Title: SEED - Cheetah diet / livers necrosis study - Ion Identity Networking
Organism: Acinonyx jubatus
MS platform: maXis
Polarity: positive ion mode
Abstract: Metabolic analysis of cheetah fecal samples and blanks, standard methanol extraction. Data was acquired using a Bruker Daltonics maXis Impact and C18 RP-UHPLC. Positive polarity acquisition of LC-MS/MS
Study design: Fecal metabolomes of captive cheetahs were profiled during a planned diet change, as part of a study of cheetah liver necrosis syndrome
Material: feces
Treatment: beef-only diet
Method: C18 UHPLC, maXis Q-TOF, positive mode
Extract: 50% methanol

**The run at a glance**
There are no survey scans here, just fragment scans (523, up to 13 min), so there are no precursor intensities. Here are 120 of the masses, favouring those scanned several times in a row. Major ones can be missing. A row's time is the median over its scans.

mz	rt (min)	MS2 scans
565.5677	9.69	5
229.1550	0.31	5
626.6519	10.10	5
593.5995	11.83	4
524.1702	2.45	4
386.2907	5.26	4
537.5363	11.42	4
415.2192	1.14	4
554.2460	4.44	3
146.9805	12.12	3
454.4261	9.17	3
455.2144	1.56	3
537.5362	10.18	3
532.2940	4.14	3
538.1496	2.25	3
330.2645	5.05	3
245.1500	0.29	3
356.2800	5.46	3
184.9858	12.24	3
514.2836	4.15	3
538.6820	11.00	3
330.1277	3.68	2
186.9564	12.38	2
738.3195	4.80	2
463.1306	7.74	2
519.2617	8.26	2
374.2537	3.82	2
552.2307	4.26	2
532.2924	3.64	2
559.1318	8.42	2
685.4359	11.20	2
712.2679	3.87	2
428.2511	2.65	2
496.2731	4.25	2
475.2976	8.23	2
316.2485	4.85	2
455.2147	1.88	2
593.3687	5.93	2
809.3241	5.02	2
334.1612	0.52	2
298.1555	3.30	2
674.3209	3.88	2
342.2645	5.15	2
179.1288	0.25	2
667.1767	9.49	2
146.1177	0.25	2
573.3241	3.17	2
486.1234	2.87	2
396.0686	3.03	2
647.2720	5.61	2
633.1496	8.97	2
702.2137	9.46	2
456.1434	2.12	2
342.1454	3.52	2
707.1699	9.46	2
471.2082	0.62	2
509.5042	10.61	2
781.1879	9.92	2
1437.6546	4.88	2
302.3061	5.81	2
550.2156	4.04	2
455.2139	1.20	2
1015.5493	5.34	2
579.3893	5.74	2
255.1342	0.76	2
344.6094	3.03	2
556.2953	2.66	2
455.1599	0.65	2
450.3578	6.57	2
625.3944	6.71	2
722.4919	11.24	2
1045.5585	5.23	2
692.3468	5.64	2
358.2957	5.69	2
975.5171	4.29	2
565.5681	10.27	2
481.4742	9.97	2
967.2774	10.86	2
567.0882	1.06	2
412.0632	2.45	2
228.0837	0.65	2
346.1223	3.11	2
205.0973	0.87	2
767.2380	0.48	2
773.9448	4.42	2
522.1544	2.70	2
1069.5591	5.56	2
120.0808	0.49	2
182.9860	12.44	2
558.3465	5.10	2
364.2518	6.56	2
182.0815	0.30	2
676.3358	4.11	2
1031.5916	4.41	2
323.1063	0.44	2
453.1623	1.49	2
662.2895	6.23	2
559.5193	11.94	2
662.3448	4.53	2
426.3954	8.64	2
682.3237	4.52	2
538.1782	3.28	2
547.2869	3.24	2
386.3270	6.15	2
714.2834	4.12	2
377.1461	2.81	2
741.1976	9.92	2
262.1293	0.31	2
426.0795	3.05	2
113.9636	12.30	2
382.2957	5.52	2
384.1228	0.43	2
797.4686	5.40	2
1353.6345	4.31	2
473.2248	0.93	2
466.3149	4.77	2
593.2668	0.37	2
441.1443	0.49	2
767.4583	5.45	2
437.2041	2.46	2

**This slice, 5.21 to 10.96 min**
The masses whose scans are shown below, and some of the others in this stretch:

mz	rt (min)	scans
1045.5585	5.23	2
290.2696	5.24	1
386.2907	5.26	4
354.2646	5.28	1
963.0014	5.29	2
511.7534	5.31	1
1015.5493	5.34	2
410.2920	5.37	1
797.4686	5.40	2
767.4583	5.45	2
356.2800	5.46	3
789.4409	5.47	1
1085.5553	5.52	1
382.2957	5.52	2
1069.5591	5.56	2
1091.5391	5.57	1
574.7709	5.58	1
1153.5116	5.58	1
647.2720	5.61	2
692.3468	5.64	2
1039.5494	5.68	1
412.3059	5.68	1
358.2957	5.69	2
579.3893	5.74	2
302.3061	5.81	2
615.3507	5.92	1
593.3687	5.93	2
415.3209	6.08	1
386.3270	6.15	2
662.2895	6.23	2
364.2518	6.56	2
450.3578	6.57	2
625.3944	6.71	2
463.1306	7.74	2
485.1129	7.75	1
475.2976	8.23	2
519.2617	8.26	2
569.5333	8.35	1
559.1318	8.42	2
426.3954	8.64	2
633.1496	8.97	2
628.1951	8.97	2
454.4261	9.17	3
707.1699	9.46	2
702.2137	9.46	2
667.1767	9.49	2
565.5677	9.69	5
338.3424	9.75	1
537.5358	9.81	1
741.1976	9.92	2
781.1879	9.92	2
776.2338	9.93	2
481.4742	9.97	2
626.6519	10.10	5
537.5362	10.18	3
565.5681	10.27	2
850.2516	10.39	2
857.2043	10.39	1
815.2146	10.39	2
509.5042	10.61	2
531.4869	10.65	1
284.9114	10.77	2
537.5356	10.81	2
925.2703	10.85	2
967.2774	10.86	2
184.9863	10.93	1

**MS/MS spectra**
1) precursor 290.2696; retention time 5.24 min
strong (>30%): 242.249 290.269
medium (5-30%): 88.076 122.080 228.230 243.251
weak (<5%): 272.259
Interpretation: Ion C16H36NO3+, likely [M+H]+ of C16H35NO3; structure open. Confidence 0.81. Class: Organonitrogen compounds.
Peak formulas, by exact mass:
  290.269 C16H36NO3+ precursor
  272.259 C16H34NO2+ (loss of H2O)
  242.249 C15H32NO+ (loss of CH4O2)
  122.080 C4H12NO3+
  88.076 C4H10NO+
Structure candidates for C16H35NO3 [M+H]+, most likely first:
  N,N-bis(2-hydroxyethyl)dodecan-1-amine oxide, CCCCCCCCCCCC[N+]([O-])(CCO)CCO 0.46
  none of these 0.54

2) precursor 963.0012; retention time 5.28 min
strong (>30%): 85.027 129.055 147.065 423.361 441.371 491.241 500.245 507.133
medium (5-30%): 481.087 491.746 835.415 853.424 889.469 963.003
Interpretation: Fragments with one fitting formula: 147.065 C6H11O4+, 129.055 C6H9O3+.

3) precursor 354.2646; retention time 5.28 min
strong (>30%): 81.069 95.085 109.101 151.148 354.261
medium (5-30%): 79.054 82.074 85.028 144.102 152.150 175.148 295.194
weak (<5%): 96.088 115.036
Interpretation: Fragments with one fitting formula: 151.148 C11H19+, 144.102 C7H14NO2+, 109.101 C8H13+, 95.085 C7H11+, 85.028 C4H5O2+, 79.054 C6H7+.

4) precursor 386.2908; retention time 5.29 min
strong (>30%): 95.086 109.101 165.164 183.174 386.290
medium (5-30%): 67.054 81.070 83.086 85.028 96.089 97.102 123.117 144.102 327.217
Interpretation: Ion C21H40NO5+, likely [M+H]+ of C21H39NO5; structure open. Confidence 0.85.
Peak formulas, by exact mass:
  386.290 C21H40NO5+ precursor
  327.217 C18H31O5+ (loss of C3H9N)
  183.174 C12H23O+
  165.164 C12H21+
  144.102 C7H14NO2+
  123.117 C9H15+
  109.101 C8H13+
  97.102 C7H13+
  95.086 C7H11+
  85.028 C4H5O2+
  83.086 C6H11+
  81.070 C6H9+
  67.054 C5H7+

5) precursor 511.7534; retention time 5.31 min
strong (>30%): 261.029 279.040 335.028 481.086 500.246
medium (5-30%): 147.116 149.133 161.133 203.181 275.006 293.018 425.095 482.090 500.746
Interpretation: Fragments with one fitting formula: 149.133 C11H17+.

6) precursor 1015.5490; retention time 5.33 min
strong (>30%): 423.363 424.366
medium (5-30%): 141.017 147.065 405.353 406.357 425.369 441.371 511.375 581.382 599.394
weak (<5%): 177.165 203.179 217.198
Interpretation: Ion C51H83O20+, likely [M+H]+ of C51H82O20; structure open. Confidence 0.89.
Peak formulas, by exact mass:
  599.394 C36H55O7+
  581.382 C36H53O6+
  423.363 C30H47O+
  405.353 C30H45+
  203.179 C15H23+
  147.065 C6H11O4+
  141.017 C6H5O4+

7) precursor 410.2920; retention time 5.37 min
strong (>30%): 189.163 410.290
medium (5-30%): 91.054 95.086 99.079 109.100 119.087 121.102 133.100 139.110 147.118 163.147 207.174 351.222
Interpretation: Fragments with one fitting formula: 91.054 C7H7+. Often a marker: 91.054 (benzyl or tropylium); isomers are possible.

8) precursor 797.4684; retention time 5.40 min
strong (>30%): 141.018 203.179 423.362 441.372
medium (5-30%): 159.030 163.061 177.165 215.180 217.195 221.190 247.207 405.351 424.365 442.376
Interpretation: Tentatively Soyasaponin III, CC1(C)CC(O)C2(C)CCC3(C)C(=CCC4C5(C)CCC(OC6OC(C(=O)O)C(O)C(O)C6OC6OC(CO)C(O)C(O)C6O)C(C)(CO)C5CCC43C)C2C1 or a related isomer (C42H68O14, [M+H]+). Confidence 0.68. Class: Prenol lipids.
Peak formulas, by exact mass:
  441.372 C30H49O2+
  423.362 C30H47O+
  405.351 C30H45+
  221.190 C15H25O+
  217.195 C16H25+
  215.180 C16H23+
  203.179 C15H23+
  163.061 C6H11O5+
  141.018 C6H5O4+

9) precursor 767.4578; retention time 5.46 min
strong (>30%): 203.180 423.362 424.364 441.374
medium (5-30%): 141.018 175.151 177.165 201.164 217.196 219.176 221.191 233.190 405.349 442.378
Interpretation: [M+H]+ of C41H66O13; probably Soyasaponin IV, CC1(C)CC(O)C2(C)CCC3(C)C(=CCC4C5(C)CCC(OC6OC(C(=O)O)C(O)C(O)C6OC6OCC(O)C(O)C6O)C(C)(CO)C5CCC43C)C2C1 or a near isomer. Confidence 0.84.
Peak formulas, by exact mass:
  441.374 C30H49O2+
  423.362 C30H47O+
  233.190 C16H25O+
  221.191 C15H25O+
  217.196 C16H25+
  203.180 C15H23+
  201.164 C15H21+
  177.165 C13H21+
  141.018 C6H5O4+
Structure candidates for C41H66O13 [M+H]+, most likely first:
  Soyasaponin IV, CC1(C)CC(O)C2(C)CCC3(C)C(=CCC4C5(C)CCC(OC6OC(C(=O)O)C(O)C(O)C6OC6OCC(O)C(O)C6O)C(C)(CO)C5CCC43C)C2C1 0.31
  CC1(C)CC(O)C2(C)CCC3(C)C(=CCC4C5(C)CCC(OC6OC(C(=O)O)C(O)C(O)C6OC6OC(CO)C(O)C6O)C(C)(CO)C5CCC43C)C2C1 0.05
  none of these 0.64

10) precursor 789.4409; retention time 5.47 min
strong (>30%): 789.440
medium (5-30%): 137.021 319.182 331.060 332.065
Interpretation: Appears at about the same time as scan 9, and the two masses fit one molecule, C41H66O13, as [M+H]+ there and [M+Na]+ here. [M+Na]+ of C41H66O13; probably Soyasaponin IV, CC1(C)CC(O)C2(C)CCC3(C)C(=CCC4C5(C)CCC(OC6OC(C(=O)O)C(O)C(O)C6OC6OCC(O)C(O)C6O)C(C)(CO)C5CCC43C)C2C1 or a near isomer. This scan alone may not settle the call. Confidence 0.71.
Peak formulas, by exact mass:
  789.440 C41H66NaO13+ precursor
  331.060 C20H11O5+
  137.021 C5H6NaO3+
Structure candidates for C41H66O13 [M+Na]+, most likely first:
  Soyasaponin IV, CC1(C)CC(O)C2(C)CCC3(C)C(=CCC4C5(C)CCC(OC6OC(C(=O)O)C(O)C(O)C6OC6OCC(O)C(O)C6O)C(C)(CO)C5CCC43C)C2C1 0.19
  none of these 0.81

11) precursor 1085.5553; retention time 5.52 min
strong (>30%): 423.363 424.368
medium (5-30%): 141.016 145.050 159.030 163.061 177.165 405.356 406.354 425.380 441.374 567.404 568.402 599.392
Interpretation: Tentatively CC1=C(O)C(=O)CC(OC2CC(C)(C)CC3C4=CCC5C6(C)CCC(OC7OC(C(=O)O)C(O)C(O)C7OC7OC(CO)C(O)C(O)C7OC7OC(CO)C(O)C(O)C7O)C(C)(CO)C6CCC5(C)C4(C)CCC23C)O1 or a related isomer (C54H84O22, [M+H]+). Confidence 0.69. Class: Prenol lipids.
Peak formulas, by exact mass:
  441.374 C30H49O2+
  423.363 C30H47O+
  405.356 C23H49O5+
  177.165 C13H21+
  163.061 C6H11O5+
  145.050 C6H9O4+

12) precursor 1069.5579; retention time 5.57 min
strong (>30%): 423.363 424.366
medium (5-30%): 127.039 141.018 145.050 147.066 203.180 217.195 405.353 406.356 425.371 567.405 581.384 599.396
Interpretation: [M+H]+ of C54H84O21; probably Soyasaponin bg, CC1=C(O)C(=O)CC(OC2CC(C)(C)CC3C4=CCC5C6(C)CCC(OC7OC(C(=O)O)C(O)C(O)C7OC7OC(CO)C(O)C(O)C7OC7OC(C)C(O)C(O)C7O)C(C)(CO)C6CCC5(C)C4(C)CCC23C)O1 or a near isomer. Confidence 0.72.
Peak formulas, by exact mass:
  599.396 C36H55O7+
  423.363 C30H47O+
  405.353 C30H45+
  217.195 C16H25+
  203.180 C15H23+
  147.066 C6H11O4+
  145.050 C6H9O4+
  141.018 C6H5O4+
  127.039 C6H7O3+

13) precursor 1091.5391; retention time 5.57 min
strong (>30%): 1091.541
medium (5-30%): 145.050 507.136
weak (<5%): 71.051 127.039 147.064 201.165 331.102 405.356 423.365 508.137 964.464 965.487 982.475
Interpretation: Elutes with scan 12, and the two masses fit one molecule, C54H84O21, as [M+H]+ there and [M+Na]+ here. [M+Na]+ of C54H84O21; probably Soyasaponin bg, CC1=C(O)C(=O)CC(OC2CC(C)(C)CC3C4=CCC5C6(C)CCC(OC7OC(C(=O)O)C(O)C(O)C7OC7OC(CO)C(O)C(O)C7OC7OC(C)C(O)C(O)C7O)C(C)(CO)C6CCC5(C)C4(C)CCC23C)O1 or a near isomer. Confidence 0.71. Class: Prenol lipids.
Peak formulas, by exact mass:
  1091.541 C54H84NaO21+ precursor
  331.102 C14H19O9+
  145.050 C6H9O4+
  127.039 C6H7O3+

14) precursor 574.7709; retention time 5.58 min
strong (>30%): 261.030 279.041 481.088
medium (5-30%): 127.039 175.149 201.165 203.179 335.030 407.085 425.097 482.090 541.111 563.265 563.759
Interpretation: Fragments with one fitting formula: 127.039 C6H7O3+.

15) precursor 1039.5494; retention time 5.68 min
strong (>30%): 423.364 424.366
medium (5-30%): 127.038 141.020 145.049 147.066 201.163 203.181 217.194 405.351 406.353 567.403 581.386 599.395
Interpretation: [M+H]+ of C53H82O20; probably 3-Rha(1-2)Ara(1-2)GluA-22-DDMP Soyasaponenol B (NMR), CC1=C(O)C(=O)CC(OC2CC(C)(C)CC3C4=CCC5C6(C)CCC(OC7OC(C(=O)O)C(O)C(O)C7OC7OCC(O)C(O)C7OC7OC(C)C(O)C(O)C7O)C(C)(CO)C6CCC5(C)C4(C)CCC23C)O1 or a near isomer. Confidence 0.80. Class: Organooxygen compounds.
Peak formulas, by exact mass:
  599.395 C36H55O7+
  423.364 C30H47O+
  405.351 C30H45+
  217.194 C16H25+
  201.163 C15H21+
  147.066 C6H11O4+
  145.049 C6H9O4+

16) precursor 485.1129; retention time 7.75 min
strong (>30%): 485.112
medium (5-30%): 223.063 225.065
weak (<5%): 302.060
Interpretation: Likely siloxane background ion. Confidence 0.95.

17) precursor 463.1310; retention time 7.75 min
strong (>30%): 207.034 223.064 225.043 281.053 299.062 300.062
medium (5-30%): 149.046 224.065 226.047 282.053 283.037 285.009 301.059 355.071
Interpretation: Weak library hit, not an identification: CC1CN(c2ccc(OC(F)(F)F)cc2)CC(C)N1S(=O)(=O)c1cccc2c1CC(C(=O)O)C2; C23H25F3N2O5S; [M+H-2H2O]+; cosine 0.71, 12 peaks. Fragments with one fitting formula: 149.046 C6H5N4O+.

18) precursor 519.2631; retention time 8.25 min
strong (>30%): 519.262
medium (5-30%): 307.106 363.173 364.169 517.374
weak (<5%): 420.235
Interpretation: Best ion formula, uncertain: C32H36N2NaO3+. This ion alone may not settle the call. Confidence 0.78.
Peak formulas, by exact mass:
  519.262 C32H36N2NaO3+ precursor
  364.169 C26H22NO+
  363.173 C25H24NaO+
  307.106 C16H16N2NaO3+

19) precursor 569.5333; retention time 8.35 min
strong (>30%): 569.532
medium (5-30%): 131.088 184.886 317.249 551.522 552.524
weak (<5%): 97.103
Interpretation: Likely inorganic or metal-containing ion. Confidence 0.80.

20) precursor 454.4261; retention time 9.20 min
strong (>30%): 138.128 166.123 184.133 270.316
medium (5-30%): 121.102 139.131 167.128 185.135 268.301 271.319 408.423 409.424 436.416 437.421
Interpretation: Tentatively 10-(octadecylamino)-10-oxodecanoic acid, CCCCCCCCCCCCCCCCCCNC(=O)CCCCCCCCC(=O)O or a related isomer (C28H55NO3, [M+H]+). Confidence 0.69. Class: Fatty Acyls.
Peak formulas, by exact mass:
  436.416 C28H54NO2+ (loss of H2O)
  270.316 C18H40N+
  184.133 C10H18NO2+
  166.123 C10H16NO+
  138.128 C9H16N+

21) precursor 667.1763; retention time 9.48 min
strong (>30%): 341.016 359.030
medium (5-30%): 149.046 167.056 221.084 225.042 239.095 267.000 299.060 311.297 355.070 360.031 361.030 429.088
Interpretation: Likely siloxane background ion. Confidence 0.95.

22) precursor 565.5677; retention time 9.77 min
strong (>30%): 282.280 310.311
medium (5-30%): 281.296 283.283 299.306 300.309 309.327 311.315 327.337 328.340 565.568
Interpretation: [M+H]+ of C36H72N2O2; probably N-[2-(hexadecanoylamino)ethyl]octadecanamide, CCCCCCCCCCCCCCCCCC(=O)NCCNC(=O)CCCCCCCCCCCCCCC or a near isomer. Confidence 0.73. Class: Fatty Acyls.
Peak formulas, by exact mass:
  565.568 C36H73N2O2+ precursor
  327.337 C20H43N2O+
  310.311 C20H40NO+
  309.327 C20H41N2+
  299.306 C18H39N2O+
  282.280 C18H36NO+
  281.296 C18H37N2+

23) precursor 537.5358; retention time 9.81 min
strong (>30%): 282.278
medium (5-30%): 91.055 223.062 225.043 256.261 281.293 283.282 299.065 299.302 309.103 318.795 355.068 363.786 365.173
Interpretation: Ion C34H69N2O2+, likely [M+H]+ of C34H68N2O2; structure open.

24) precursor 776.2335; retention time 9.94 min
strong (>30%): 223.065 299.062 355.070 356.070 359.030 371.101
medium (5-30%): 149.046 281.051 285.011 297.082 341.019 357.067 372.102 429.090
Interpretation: Fragments with one fitting formula: 149.046 C6H5N4O+.

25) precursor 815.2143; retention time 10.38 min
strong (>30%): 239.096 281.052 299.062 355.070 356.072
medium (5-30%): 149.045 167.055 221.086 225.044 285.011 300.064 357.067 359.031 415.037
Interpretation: Fragments with one fitting formula: 149.045 C5H9O5+.

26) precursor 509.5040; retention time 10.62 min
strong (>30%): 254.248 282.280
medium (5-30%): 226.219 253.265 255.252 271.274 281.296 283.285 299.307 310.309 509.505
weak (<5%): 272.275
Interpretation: Tentatively N-[2-(tetradecanoylamino)ethyl]hexadecanamide, CCCCCCCCCCCCCCCC(=O)NCCNC(=O)CCCCCCCCCCCCC or a related isomer (C32H64N2O2, [M+H]+). Confidence 0.50. Class: Fatty Acyls.
Peak formulas, by exact mass:
  509.505 C32H65N2O2+ precursor
  299.307 C18H39N2O+
  282.280 C18H36NO+
  281.296 C18H37N2+
  271.274 C16H35N2O+
  254.248 C16H32NO+

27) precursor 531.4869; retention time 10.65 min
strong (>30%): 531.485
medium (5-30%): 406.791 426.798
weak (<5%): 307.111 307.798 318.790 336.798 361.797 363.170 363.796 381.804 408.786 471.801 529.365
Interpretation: Comes out with scan 26, and together they fit one molecule, C32H64N2O2, as [M+H]+ there and [M+Na]+ here. So this ion is probably C32H64N2NaO2+.

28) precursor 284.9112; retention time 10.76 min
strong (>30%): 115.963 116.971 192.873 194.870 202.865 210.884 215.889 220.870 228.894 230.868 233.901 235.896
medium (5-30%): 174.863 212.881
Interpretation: Likely inorganic or metal-containing ion. Confidence 0.80.

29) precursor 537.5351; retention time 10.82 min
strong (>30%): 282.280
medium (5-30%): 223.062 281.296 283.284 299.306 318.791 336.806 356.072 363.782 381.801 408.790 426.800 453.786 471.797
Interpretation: Tentatively N-[2-(hexadecanoylamino)ethyl]hexadecanamide, CCCCCCCCCCCCCCCC(=O)NCCNC(=O)CCCCCCCCCCCCCCC or a related isomer (C34H68N2O2, [M+H]+). Confidence 0.62. Class: Fatty Acyls.
Peak formulas, by exact mass:
  299.306 C18H39N2O+
  282.280 C18H36NO+
  281.296 C18H37N2+

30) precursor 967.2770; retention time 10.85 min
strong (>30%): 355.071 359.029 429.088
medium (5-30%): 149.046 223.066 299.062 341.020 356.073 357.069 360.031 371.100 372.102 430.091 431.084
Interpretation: Likely siloxane background ion. Confidence 0.95.

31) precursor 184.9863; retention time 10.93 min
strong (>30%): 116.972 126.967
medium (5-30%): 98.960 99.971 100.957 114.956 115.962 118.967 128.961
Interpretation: Likely inorganic or metal-containing ion. Confidence 0.80.

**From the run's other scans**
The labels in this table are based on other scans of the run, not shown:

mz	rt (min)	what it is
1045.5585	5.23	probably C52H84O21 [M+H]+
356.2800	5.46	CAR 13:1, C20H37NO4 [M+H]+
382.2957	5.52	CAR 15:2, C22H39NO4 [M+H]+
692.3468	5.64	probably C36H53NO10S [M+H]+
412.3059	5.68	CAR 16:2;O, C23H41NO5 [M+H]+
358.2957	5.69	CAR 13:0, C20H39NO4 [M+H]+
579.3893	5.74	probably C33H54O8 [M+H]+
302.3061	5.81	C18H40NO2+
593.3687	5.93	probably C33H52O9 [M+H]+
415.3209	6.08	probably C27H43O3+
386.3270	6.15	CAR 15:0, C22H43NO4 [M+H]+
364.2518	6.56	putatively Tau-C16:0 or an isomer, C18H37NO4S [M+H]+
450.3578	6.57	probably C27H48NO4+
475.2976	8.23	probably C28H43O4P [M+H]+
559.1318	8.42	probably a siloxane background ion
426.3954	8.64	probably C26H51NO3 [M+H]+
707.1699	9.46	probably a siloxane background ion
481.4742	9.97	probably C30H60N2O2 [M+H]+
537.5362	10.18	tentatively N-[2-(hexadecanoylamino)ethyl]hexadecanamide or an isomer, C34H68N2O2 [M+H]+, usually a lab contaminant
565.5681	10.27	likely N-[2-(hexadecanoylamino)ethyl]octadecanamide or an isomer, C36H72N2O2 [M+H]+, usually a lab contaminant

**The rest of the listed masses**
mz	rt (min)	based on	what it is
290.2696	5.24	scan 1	probably C16H35NO3 [M+H]+
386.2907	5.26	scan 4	probably C21H39NO5 [M+H]+
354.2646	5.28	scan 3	unlabelled
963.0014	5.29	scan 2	unlabelled
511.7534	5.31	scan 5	unlabelled
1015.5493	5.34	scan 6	probably C51H82O20 [M+H]+
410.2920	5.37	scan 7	unlabelled
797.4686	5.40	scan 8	tentatively Soyasaponin III or an isomer, C42H68O14 [M+H]+
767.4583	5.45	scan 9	likely Soyasaponin IV or an isomer, C41H66O13 [M+H]+
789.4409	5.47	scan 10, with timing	probably [M+Na]+ of the molecule that gives 767.4583 (likely Soyasaponin IV or an isomer)
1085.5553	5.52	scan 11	tentatively CC1=C(O)C(=O)CC(OC2CC(C)(C)CC3C4=CCC5C6(C)CCC(OC7OC(C(=O)O)C(O)C(O)C7OC7OC(CO)C(O)C(O)C7OC7OC(CO)C(O)C(O)C7O)C(C)(CO)C6CCC5(C)C4(C)CCC23C)O1 or an isomer, C54H84O22 [M+H]+
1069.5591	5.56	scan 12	likely Soyasaponin bg or an isomer, C54H84O21 [M+H]+
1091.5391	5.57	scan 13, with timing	probably [M+Na]+ of the molecule that gives 1069.5591 (likely Soyasaponin bg or an isomer)
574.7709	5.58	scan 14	unlabelled
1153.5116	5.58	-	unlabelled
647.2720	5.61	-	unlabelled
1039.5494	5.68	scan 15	likely 3-Rha(1-2)Ara(1-2)GluA-22-DDMP Soyasaponenol B (NMR) or an isomer, C53H82O20 [M+H]+
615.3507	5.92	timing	probably [M+Na]+ of the molecule that gives 593.3687 (C33H52O9)
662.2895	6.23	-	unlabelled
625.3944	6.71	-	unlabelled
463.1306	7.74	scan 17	unlabelled
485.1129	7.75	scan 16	probably a siloxane background ion
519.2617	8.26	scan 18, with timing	tentatively C32H36N2NaO3+, though it may just be [M+2Na-H]+ of the molecule that gives 475.2976 (C28H43O4P)
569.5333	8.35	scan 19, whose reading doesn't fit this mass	unlabelled
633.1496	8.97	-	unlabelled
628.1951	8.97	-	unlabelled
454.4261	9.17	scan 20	tentatively 10-(octadecylamino)-10-oxodecanoic acid or an isomer, C28H55NO3 [M+H]+, usually a lab contaminant
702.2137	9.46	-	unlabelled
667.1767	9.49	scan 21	probably a siloxane background ion
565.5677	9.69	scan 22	likely N-[2-(hexadecanoylamino)ethyl]octadecanamide or an isomer, C36H72N2O2 [M+H]+, usually a lab contaminant
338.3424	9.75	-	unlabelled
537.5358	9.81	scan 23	probably C34H68N2O2 [M+H]+
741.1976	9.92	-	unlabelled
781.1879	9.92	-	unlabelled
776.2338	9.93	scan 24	unlabelled
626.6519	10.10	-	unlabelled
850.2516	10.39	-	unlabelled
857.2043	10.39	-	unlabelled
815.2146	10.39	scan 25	unlabelled
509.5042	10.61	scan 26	tentatively N-[2-(tetradecanoylamino)ethyl]hexadecanamide or an isomer, C32H64N2O2 [M+H]+, usually a lab contaminant
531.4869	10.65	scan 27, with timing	probably [M+Na]+ of the molecule that gives 509.5042 (C32H64N2O2), usually a lab contaminant
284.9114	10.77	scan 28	probably an inorganic or metal-containing ion
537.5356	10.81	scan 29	tentatively N-[2-(hexadecanoylamino)ethyl]hexadecanamide or an isomer, C34H68N2O2 [M+H]+, usually a lab contaminant
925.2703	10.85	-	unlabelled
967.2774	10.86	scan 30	probably a siloxane background ion
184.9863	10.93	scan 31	probably an inorganic or metal-containing ion

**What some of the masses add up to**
- At 5.45 min, 2 masses probably come from one molecule, likely Soyasaponin IV or an isomer (C41H66O13): 767.4583 [M+H]+ and 789.4409 [M+Na]+.
- At 5.56 min, 2 masses probably come from one molecule, likely Soyasaponin bg or an isomer (C54H84O21): 1069.5591 [M+H]+ and 1091.5391 [M+Na]+.
- At 5.93 min, 2 masses probably come from one molecule, C33H52O9: 593.3687 [M+H]+ and 615.3507 [M+Na]+.
- At 10.61 min, 2 masses probably come from one molecule, tentatively N-[2-(tetradecanoylamino)ethyl]hexadecanamide or an isomer (C32H64N2O2), usually a lab contaminant: 509.5042 [M+H]+ and 531.4869 [M+Na]+.